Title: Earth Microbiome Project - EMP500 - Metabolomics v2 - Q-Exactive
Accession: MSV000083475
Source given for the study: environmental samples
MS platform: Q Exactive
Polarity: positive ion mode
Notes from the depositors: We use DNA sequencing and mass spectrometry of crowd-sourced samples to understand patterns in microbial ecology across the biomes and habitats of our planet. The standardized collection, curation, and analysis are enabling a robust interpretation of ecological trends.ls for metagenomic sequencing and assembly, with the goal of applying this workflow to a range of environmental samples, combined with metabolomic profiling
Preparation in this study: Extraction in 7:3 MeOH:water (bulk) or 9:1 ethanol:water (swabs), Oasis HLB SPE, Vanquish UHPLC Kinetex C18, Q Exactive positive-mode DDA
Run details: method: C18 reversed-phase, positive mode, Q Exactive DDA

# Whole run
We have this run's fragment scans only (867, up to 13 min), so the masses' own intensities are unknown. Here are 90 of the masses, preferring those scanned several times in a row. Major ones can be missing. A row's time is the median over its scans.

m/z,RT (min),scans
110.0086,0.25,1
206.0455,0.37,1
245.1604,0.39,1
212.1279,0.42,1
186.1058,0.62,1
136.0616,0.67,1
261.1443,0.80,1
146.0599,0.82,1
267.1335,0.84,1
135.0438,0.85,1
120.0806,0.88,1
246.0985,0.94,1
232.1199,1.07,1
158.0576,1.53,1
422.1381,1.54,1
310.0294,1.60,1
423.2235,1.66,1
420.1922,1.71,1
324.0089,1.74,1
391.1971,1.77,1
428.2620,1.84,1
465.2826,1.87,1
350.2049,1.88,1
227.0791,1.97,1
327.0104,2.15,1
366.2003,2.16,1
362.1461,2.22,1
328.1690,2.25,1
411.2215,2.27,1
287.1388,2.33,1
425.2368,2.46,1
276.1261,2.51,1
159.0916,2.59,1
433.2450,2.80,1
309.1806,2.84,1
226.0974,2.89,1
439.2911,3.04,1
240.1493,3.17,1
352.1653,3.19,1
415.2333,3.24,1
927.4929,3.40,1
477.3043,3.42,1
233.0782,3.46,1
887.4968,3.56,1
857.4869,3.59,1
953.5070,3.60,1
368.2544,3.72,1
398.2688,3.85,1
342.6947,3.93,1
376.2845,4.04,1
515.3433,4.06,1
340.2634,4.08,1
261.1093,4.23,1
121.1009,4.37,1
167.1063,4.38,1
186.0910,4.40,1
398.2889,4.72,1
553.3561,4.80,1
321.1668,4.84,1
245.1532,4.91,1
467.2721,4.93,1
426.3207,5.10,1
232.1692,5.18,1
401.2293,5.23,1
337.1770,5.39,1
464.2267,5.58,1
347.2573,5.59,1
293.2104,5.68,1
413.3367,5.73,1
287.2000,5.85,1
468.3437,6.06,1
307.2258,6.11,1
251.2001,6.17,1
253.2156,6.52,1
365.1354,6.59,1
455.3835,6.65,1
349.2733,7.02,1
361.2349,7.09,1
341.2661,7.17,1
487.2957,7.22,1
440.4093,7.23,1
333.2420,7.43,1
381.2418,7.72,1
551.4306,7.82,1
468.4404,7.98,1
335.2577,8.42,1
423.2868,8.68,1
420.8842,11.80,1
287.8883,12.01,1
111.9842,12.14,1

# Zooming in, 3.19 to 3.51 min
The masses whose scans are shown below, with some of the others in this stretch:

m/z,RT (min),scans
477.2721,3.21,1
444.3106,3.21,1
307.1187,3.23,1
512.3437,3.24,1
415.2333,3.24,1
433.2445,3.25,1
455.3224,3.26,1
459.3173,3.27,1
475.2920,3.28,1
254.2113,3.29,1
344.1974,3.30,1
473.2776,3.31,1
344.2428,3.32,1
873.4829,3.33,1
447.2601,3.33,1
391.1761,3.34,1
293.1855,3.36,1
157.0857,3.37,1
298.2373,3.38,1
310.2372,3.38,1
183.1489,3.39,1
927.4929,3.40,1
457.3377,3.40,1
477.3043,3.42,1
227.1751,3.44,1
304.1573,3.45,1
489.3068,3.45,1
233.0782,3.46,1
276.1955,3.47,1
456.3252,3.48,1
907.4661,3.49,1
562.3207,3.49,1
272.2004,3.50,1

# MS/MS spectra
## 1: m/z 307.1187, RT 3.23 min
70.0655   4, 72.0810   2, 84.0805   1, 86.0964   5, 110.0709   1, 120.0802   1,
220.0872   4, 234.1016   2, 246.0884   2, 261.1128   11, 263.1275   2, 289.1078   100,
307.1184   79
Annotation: [M+H]+ of C17H14N4O2; best candidate, uncertain: Cc1ccc(C(=O)O)cc1Nc1nccc(-c2cccnc2)n1. Estimated probability 0.59.
Candidates for C17H14N4O2 [M+H]+, with the chance of each:
  Cc1ccc(C(=O)O)cc1Nc1nccc(-c2cccnc2)n1, p=0.59
  Cc1ccc(C(=O)O)c(N)c1-c1nccc(-c2cccnc2)n1, p=0.04
  other, p=0.37
Annotated peaks:
  m/z 70.0655 C4H8N+
  m/z 220.0872 C14H10N3+
  m/z 261.1128 C16H13N4+
  m/z 289.1078 C17H13N4O+
  m/z 307.1184 C17H15N4O2+ (precursor)

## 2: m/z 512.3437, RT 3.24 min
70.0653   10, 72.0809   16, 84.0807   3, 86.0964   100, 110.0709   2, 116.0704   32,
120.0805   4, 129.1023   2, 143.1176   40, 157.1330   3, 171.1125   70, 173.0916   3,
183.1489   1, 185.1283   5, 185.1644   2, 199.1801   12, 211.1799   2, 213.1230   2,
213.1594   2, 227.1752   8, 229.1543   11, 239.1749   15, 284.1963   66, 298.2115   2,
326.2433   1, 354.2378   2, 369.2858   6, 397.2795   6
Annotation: C25H46N5O6+; most likely C25H45N5O6 as [M+H]+. No structure assigned. Estimated probability 0.99.
Annotated peaks:
  m/z 70.0653 C4H8N+
  m/z 72.0809 C4H10N+
  m/z 86.0964 C5H12N+
  m/z 116.0704 C5H10NO2+
  m/z 143.1176 C7H15N2O+
  m/z 171.1125 C8H15N2O2+
  m/z 185.1283 C9H17N2O2+
  m/z 199.1801 C11H23N2O+
  m/z 227.1752 C12H23N2O2+
  m/z 229.1543 C11H21N2O3+
  m/z 239.1749 C13H23N2O2+
  m/z 284.1963 C14H26N3O3+
  m/z 369.2858 C19H37N4O3+
  m/z 397.2795 C20H37N4O4+

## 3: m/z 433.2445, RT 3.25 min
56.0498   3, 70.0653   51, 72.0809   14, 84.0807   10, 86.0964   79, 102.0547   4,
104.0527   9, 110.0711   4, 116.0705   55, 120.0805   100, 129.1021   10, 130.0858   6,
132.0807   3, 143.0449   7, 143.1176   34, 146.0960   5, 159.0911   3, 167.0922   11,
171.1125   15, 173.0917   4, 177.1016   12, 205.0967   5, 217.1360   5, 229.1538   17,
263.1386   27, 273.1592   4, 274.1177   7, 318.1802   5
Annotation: C22H33N4O5+; most likely C22H32N4O5 as [M+H]+. No structure assigned. Estimated probability 0.96. Class: Polypeptides.
Candidates for C22H32N4O5 [M+H]+, with the chance of each:
  CC(N)C(=O)NC(C(=O)NC(Cc1ccccc1)C(=O)N1CCCC1C(=O)O)C(C)C (in silico), p=0.14
  other, p=0.86
Annotated peaks:
  m/z 70.0653 C4H8N+
  m/z 72.0809 C4H10N+
  m/z 84.0807 C5H10N+
  m/z 86.0964 C5H12N+
  m/z 110.0711 C5H8N3+
  m/z 116.0705 C5H10NO2+
  m/z 120.0805 C8H10N+
  m/z 129.1021 C6H13N2O+
  m/z 130.0858 C6H12NO2+
  m/z 143.0449 C5H7N2O3+
  m/z 143.1176 C7H15N2O+
  m/z 146.0960 C10H12N+
  m/z 167.0922 C7H11N4O+
  m/z 171.1125 C8H15N2O2+
  m/z 173.0917 C7H13N2O3+
  m/z 177.1016 C10H13N2O+
  m/z 205.0967 C11H13N2O2+
  m/z 229.1538 C11H21N2O3+
  m/z 263.1386 C14H19N2O3+
  m/z 273.1592 C16H21N2O2+
  m/z 274.1177 C14H16N3O3+
  m/z 318.1802 C17H24N3O3+

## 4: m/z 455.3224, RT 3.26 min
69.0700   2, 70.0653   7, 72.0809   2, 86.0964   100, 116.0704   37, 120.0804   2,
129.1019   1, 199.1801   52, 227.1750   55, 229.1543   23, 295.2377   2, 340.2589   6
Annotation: C23H43N4O5+; most likely C23H42N4O5 as [M+H]+. No structure assigned. Estimated probability 1.00. Class: Polypeptides.
Annotated peaks:
  m/z 70.0653 C4H8N+
  m/z 86.0964 C5H12N+
  m/z 116.0704 C5H10NO2+
  m/z 199.1801 C11H23N2O+
  m/z 227.1750 C12H23N2O2+
  m/z 229.1543 C11H21N2O3+
  m/z 340.2589 C18H34N3O3+

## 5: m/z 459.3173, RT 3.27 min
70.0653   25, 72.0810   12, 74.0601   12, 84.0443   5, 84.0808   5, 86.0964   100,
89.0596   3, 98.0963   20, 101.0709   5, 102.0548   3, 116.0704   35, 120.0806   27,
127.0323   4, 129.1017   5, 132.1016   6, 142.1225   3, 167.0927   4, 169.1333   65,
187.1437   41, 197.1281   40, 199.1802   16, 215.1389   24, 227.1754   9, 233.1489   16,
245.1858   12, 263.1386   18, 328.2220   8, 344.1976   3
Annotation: C22H43N4O6+; most likely C22H42N4O6 as [M+H]+. No structure assigned. Estimated probability 0.94.
Annotated peaks:
  m/z 70.0653 C4H8N+
  m/z 72.0810 C4H10N+
  m/z 74.0601 C3H8NO+
  m/z 84.0443 C4H6NO+
  m/z 84.0808 C5H10N+
  m/z 86.0964 C5H12N+
  m/z 98.0963 C6H12N+
  m/z 101.0709 C4H9N2O+
  m/z 116.0704 C5H10NO2+
  m/z 120.0806 C8H10N+
  m/z 129.1017 C6H13N2O+
  m/z 132.1016 C6H14NO2+
  m/z 169.1333 C9H17N2O+
  m/z 187.1437 C9H19N2O2+
  m/z 197.1281 C10H17N2O2+
  m/z 199.1802 C11H23N2O+
  m/z 215.1389 C10H19N2O3+
  m/z 227.1754 C12H23N2O2+
  m/z 233.1489 C10H21N2O4+
  m/z 245.1858 C12H25N2O3+
  m/z 328.2220 C16H30N3O4+

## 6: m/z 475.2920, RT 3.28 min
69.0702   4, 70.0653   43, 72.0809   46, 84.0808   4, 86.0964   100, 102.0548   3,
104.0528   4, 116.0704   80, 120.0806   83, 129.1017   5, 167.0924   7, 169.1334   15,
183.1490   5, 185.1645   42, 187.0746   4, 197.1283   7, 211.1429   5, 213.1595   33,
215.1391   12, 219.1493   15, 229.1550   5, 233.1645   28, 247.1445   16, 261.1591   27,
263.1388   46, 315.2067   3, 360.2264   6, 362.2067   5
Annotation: C25H39N4O5+; most likely C25H38N4O5 as [M+H]+. No structure assigned. Estimated probability 0.98.
Annotated peaks:
  m/z 70.0653 C4H8N+
  m/z 72.0809 C4H10N+
  m/z 84.0808 C5H10N+
  m/z 86.0964 C5H12N+
  m/z 116.0704 C5H10NO2+
  m/z 120.0806 C8H10N+
  m/z 129.1017 C6H13N2O+
  m/z 167.0924 C7H11N4O+
  m/z 169.1334 C9H17N2O+
  m/z 183.1490 C10H19N2O+
  m/z 185.1645 C10H21N2O+
  m/z 197.1283 C10H17N2O2+
  m/z 211.1429 C11H19N2O2+
  m/z 213.1595 C11H21N2O2+
  m/z 215.1391 C10H19N2O3+
  m/z 219.1493 C13H19N2O+
  m/z 229.1550 C11H21N2O3+
  m/z 233.1645 C14H21N2O+
  m/z 247.1445 C14H19N2O2+
  m/z 261.1591 C15H21N2O2+
  m/z 263.1388 C14H19N2O3+
  m/z 360.2264 C20H30N3O3+
  m/z 362.2067 C19H28N3O4+

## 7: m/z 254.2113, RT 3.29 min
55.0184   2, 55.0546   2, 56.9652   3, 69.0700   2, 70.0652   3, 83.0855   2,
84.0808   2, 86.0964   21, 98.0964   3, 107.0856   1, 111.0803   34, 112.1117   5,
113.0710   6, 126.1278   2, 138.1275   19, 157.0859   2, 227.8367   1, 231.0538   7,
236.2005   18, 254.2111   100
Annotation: The ion is C15H28NO2+. Estimated probability 0.97.
Annotated peaks:
  m/z 55.0184 C3H3O+
  m/z 55.0546 C4H7+
  m/z 69.0700 C5H9+
  m/z 70.0652 C4H8N+
  m/z 83.0855 C6H11+
  m/z 84.0808 C5H10N+
  m/z 86.0964 C5H12N+
  m/z 98.0964 C6H12N+
  m/z 107.0856 C8H11+
  m/z 111.0803 C7H11O+
  m/z 112.1117 C7H14N+
  m/z 126.1278 C8H16N+
  m/z 138.1275 C9H16N+
  m/z 236.2005 C15H26NO+
  m/z 254.2111 C15H28NO2+ (precursor)

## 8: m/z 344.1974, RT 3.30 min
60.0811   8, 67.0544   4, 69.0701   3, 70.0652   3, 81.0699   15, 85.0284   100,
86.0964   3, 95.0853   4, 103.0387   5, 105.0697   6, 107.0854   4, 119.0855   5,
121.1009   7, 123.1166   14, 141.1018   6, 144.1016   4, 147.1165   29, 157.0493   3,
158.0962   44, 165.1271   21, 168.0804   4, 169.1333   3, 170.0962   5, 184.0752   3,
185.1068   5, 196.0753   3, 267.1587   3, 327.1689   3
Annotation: Ranked ion formulas (unconfirmed): C19H26N3O3+ 0.72. The first would be C19H25N3O3 as [M+H]+. If C19H26N3O3+: peaks explained: 185.1068 C12H13N2+, 170.0962 C12H12N+, 168.0804 C12H10N+, 165.1271 C11H17O+, 158.0962 C11H12N+, 147.1165 C11H15+, 141.1018 C7H13N2O+, 123.1166 C9H15+, 121.1009 C9H13+, 119.0855 C9H11+, 105.0697 C8H9+, 103.0387 C4H7O3+, 95.0853 C7H11+, 85.0284 C4H5O2+, 81.0699 C6H9+, 60.0811 C3H10N+.

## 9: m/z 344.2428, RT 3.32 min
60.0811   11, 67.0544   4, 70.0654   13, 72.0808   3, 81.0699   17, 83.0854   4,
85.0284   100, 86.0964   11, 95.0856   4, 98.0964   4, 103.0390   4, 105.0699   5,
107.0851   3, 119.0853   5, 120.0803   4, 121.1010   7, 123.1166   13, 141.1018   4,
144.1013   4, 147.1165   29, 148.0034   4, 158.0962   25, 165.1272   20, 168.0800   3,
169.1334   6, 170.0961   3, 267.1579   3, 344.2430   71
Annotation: [M+H]+ of CAR 11:1;O, C18H33NO5 (rule-based lipid annotation). Only the carbons, unsaturation and extra oxygens of the chain are known.
Annotated peaks:
  m/z 60.0811 C3H10N+
  m/z 70.0654 C4H8N+
  m/z 81.0699 C6H9+
  m/z 85.0284 C4H5O2+
  m/z 86.0964 C5H12N+
  m/z 95.0856 C7H11+
  m/z 98.0964 C6H12N+
  m/z 103.0390 C4H7O3+
  m/z 105.0699 C8H9+
  m/z 119.0853 C9H11+
  m/z 121.1010 C9H13+
  m/z 123.1166 C9H15+
  m/z 144.1013 C7H14NO2+
  m/z 147.1165 C11H15+
  m/z 158.0962 C11H12N+
  m/z 165.1272 C11H17O+
  m/z 344.2430 C18H34NO5+ (precursor)

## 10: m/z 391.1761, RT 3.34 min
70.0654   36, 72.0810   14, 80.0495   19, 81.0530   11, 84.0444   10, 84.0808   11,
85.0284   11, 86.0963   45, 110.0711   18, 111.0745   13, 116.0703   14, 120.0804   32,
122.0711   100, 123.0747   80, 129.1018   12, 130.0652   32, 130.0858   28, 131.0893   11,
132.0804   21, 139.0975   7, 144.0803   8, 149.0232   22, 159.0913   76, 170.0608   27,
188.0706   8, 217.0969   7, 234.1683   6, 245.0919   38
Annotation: Likely H-trp-trp-oh, NC(Cc1c[nH]c2ccccc12)C(=O)NC(Cc1c[nH]c2ccccc12)C(=O)O or a close isomer (C22H22N4O3, [M+H]+). Estimated probability 0.79.
Annotated peaks:
  m/z 70.0654 C4H8N+
  m/z 72.0810 C4H10N+
  m/z 80.0495 C5H6N+
  m/z 84.0444 C4H6NO+
  m/z 84.0808 C5H10N+
  m/z 85.0284 C4H5O2+
  m/z 86.0963 C5H12N+
  m/z 110.0711 C5H8N3+
  m/z 116.0703 C5H10NO2+
  m/z 120.0804 C8H10N+
  m/z 122.0711 C6H8N3+
  m/z 129.1018 C6H13N2O+
  m/z 130.0652 C9H8N+
  m/z 130.0858 C6H12NO2+
  m/z 132.0804 C9H10N+
  m/z 139.0975 C6H11N4+
  m/z 144.0803 C10H10N+
  m/z 149.0232 C8H5O3+
  m/z 159.0913 C10H11N2+
  m/z 170.0608 C11H8NO+
  m/z 188.0706 C11H10NO2+
  m/z 217.0969 C12H13N2O2+
  m/z 245.0919 C13H13N2O3+

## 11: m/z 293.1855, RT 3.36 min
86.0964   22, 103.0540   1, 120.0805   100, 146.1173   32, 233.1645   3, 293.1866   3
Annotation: C16H25N2O3+; most likely C16H24N2O3 as [M+H]+. No structure assigned. Estimated probability 1.00. Class: Carboxylic acids and derivatives.
Candidates for C16H24N2O3 [M+H]+, with the chance of each:
  COC(=O)C(CC(C)C)NC(=O)C(N)Cc1ccccc1, p=0.46
  COC(=O)C(Cc1ccccc1)NC(=O)C(N)CC(C)C, p=0.07
  CCC(C)C(NC(=O)C(N)Cc1ccccc1)C(=O)OC (in silico), p=0.03
  other, p=0.44
Annotated peaks:
  m/z 86.0964 C5H12N+
  m/z 120.0805 C8H10N+
  m/z 146.1173 C7H16NO2+
  m/z 293.1866 C16H25N2O3+ (precursor)

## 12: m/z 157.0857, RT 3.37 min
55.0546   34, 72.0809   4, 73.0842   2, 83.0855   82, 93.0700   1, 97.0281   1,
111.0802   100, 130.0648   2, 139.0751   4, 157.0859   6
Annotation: The ion is C8H13O3+. Estimated probability 1.00.
Annotated peaks:
  m/z 55.0546 C4H7+
  m/z 83.0855 C6H11+
  m/z 111.0802 C7H11O+
  m/z 139.0751 C8H11O2+
  m/z 157.0859 C8H13O3+ (precursor)

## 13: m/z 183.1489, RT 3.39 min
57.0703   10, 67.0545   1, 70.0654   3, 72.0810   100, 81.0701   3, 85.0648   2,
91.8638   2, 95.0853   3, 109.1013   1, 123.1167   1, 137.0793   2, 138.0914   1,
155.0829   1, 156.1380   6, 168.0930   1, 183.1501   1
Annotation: The ion is C10H19N2O+. Estimated probability 1.00.
Annotated peaks:
  m/z 57.0703 C4H9+
  m/z 72.0810 C4H10N+
  m/z 156.1380 C9H18NO+
  m/z 183.1501 C10H19N2O+ (precursor)

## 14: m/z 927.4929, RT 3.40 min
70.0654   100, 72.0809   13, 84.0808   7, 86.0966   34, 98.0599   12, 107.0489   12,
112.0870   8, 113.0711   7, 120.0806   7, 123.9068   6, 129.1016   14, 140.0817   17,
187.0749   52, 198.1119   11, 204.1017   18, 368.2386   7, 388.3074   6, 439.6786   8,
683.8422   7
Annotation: By mass alone: 140.0817 C6H10N3O+, 129.1016 C6H13N2O+, 120.0806 C8H10N+, 113.0711 C5H9N2O+, 112.0870 C5H10N3+, 107.0489 C7H7O+, 98.0599 C5H8NO+, 86.0966 C5H12N+, 84.0808 C5H10N+, 72.0809 C4H10N+, 70.0654 C4H8N+.

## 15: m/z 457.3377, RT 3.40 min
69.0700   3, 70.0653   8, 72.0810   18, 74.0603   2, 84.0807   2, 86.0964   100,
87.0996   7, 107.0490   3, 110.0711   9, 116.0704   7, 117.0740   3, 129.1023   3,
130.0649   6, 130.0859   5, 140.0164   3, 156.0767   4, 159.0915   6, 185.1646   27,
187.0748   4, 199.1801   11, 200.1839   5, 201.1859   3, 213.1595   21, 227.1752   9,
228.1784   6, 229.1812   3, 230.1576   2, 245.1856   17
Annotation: The ion is C23H45N4O5+. Estimated probability 1.00.
Annotated peaks:
  m/z 70.0653 C4H8N+
  m/z 72.0810 C4H10N+
  m/z 86.0964 C5H12N+
  m/z 110.0711 C5H8N3+
  m/z 116.0704 C5H10NO2+
  m/z 130.0649 C9H8N+
  m/z 130.0859 C6H12NO2+
  m/z 159.0915 C10H11N2+
  m/z 185.1646 C10H21N2O+
  m/z 187.0748 C12H11O2+
  m/z 199.1801 C11H23N2O+
  m/z 213.1595 C11H21N2O2+
  m/z 227.1752 C12H23N2O2+
  m/z 245.1856 C12H25N2O3+

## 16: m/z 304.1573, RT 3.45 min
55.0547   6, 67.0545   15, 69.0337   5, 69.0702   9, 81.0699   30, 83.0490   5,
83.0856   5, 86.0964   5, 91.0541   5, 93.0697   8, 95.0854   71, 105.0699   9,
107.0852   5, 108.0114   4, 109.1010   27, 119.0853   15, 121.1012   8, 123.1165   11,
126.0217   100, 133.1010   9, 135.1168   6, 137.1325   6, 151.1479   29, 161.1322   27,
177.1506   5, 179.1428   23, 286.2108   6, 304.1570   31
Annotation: Level 3: related to FA 18:2 amide of taurine, with -C6H12 (-84.0939 Da). 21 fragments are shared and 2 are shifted. That gives C14H25NO4S ([M+H]+). Probably C6H12 fewer (shorter chain); the site is not known. The scaffold is a hypothesis.
Annotated peaks:
  m/z 55.0547 C4H7+
  m/z 67.0545 C5H7+
  m/z 69.0702 C5H9+
  m/z 81.0699 C6H9+
  m/z 83.0856 C6H11+
  m/z 91.0541 C7H7+
  m/z 93.0697 C7H9+
  m/z 95.0854 C7H11+
  m/z 105.0699 C8H9+
  m/z 107.0852 C8H11+
  m/z 108.0114 C2H6NO2S+
  m/z 109.1010 C8H13+
  m/z 119.0853 C9H11+
  m/z 121.1012 C9H13+
  m/z 123.1165 C9H15+
  m/z 126.0217 C2H8NO3S+
  m/z 133.1010 C10H13+
  m/z 135.1168 C10H15+
  m/z 137.1325 C10H17+
  m/z 151.1479 C11H19+
  m/z 161.1322 C12H17+
  m/z 179.1428 C12H19O+
  m/z 304.1570 C14H26NO4S+ (precursor)

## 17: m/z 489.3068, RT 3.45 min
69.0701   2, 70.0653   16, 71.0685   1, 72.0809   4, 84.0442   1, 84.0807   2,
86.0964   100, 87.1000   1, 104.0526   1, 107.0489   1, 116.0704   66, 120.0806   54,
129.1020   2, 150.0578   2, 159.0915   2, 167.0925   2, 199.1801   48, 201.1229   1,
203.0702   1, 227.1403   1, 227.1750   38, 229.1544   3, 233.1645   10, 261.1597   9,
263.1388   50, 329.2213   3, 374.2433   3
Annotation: C26H41N4O5+; most likely C26H40N4O5 as [M+H]+. No structure assigned. Estimated probability 0.93. Class: Polypeptides.
Candidates for C26H40N4O5 [M+H]+, with the chance of each:
  CCC(C)C(N)C(=O)NC(Cc1ccccc1)C(=O)NC(C(=O)N1CCCC1C(=O)O)C(C)CC (in silico), p=0.09
  CCC(C)C(N)C(=O)NC(Cc1ccccc1)C(=O)NC(CC(C)C)C(=O)N1CCCC1C(=O)O (in silico), p=0.03
  CCC(C)C(NC(=O)C(Cc1ccccc1)NC(=O)C(N)CC(C)C)C(=O)N1CCCC1C(=O)O (in silico), p=0.03
  other, p=0.85
Annotated peaks:
  m/z 70.0653 C4H8N+
  m/z 86.0964 C5H12N+
  m/z 116.0704 C5H10NO2+
  m/z 120.0806 C8H10N+
  m/z 199.1801 C11H23N2O+
  m/z 227.1750 C12H23N2O2+
  m/z 233.1645 C14H21N2O+
  m/z 261.1597 C15H21N2O2+
  m/z 263.1388 C14H19N2O3+

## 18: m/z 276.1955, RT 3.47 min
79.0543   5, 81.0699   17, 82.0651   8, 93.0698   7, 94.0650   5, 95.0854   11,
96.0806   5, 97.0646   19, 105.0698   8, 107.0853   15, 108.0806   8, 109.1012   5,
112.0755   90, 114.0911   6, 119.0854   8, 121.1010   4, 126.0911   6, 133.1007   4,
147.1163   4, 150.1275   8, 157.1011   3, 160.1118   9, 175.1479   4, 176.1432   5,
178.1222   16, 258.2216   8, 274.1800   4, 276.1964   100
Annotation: The ion is C17H26NO2+. Estimated probability 1.00.
Annotated peaks:
  m/z 79.0543 C6H7+
  m/z 81.0699 C6H9+
  m/z 82.0651 C5H8N+
  m/z 93.0698 C7H9+
  m/z 94.0650 C6H8N+
  m/z 95.0854 C7H11+
  m/z 96.0806 C6H10N+
  m/z 97.0646 C6H9O+
  m/z 105.0698 C8H9+
  m/z 107.0853 C8H11+
  m/z 108.0806 C7H10N+
  m/z 109.1012 C8H13+
  m/z 112.0755 C6H10NO+
  m/z 114.0911 C6H12NO+
  m/z 119.0854 C9H11+
  m/z 121.1010 C9H13+
  m/z 126.0911 C7H12NO+
  m/z 133.1007 C10H13+
  m/z 147.1163 C11H15+
  m/z 150.1275 C10H16N+
  m/z 160.1118 C11H14N+
  m/z 175.1479 C13H19+
  m/z 176.1432 C12H18N+
  m/z 178.1222 C11H16NO+
  m/z 276.1964 C17H26NO2+ (precursor)

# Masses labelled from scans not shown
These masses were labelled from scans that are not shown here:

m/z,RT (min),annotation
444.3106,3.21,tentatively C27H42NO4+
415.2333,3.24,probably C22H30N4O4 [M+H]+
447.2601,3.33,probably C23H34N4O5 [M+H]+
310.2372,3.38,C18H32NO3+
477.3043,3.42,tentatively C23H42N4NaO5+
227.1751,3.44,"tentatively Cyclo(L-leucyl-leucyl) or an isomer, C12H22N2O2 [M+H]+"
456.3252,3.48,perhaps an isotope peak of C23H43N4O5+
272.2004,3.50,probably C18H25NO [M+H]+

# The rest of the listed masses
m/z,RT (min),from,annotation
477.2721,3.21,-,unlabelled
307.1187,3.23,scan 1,"tentatively Cc1ccc(C(=O)O)cc1Nc1nccc(-c2cccnc2)n1, C17H14N4O2 [M+H]+"
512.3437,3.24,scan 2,probably C25H45N5O6 [M+H]+
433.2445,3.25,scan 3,probably C22H32N4O5 [M+H]+
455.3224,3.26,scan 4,probably C23H42N4O5 [M+H]+
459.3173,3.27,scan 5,probably C22H42N4O6 [M+H]+
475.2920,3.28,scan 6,probably C25H38N4O5 [M+H]+
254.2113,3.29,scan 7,C15H28NO2+
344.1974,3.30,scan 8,unlabelled
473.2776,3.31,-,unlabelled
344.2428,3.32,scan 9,"CAR 11:1;O, C18H33NO5 [M+H]+"
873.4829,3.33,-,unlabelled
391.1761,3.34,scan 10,"likely H-trp-trp-oh or an isomer, C22H22N4O3 [M+H]+"
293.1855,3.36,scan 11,probably C16H24N2O3 [M+H]+
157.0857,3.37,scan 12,C8H13O3+
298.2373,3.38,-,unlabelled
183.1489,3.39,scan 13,C10H19N2O+
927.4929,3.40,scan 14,unlabelled
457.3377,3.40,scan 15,C23H45N4O5+
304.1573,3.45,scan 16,probably C14H25NO4S [M+H]+
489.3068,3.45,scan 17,probably C26H40N4O5 [M+H]+
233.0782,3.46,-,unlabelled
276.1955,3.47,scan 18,C17H26NO2+
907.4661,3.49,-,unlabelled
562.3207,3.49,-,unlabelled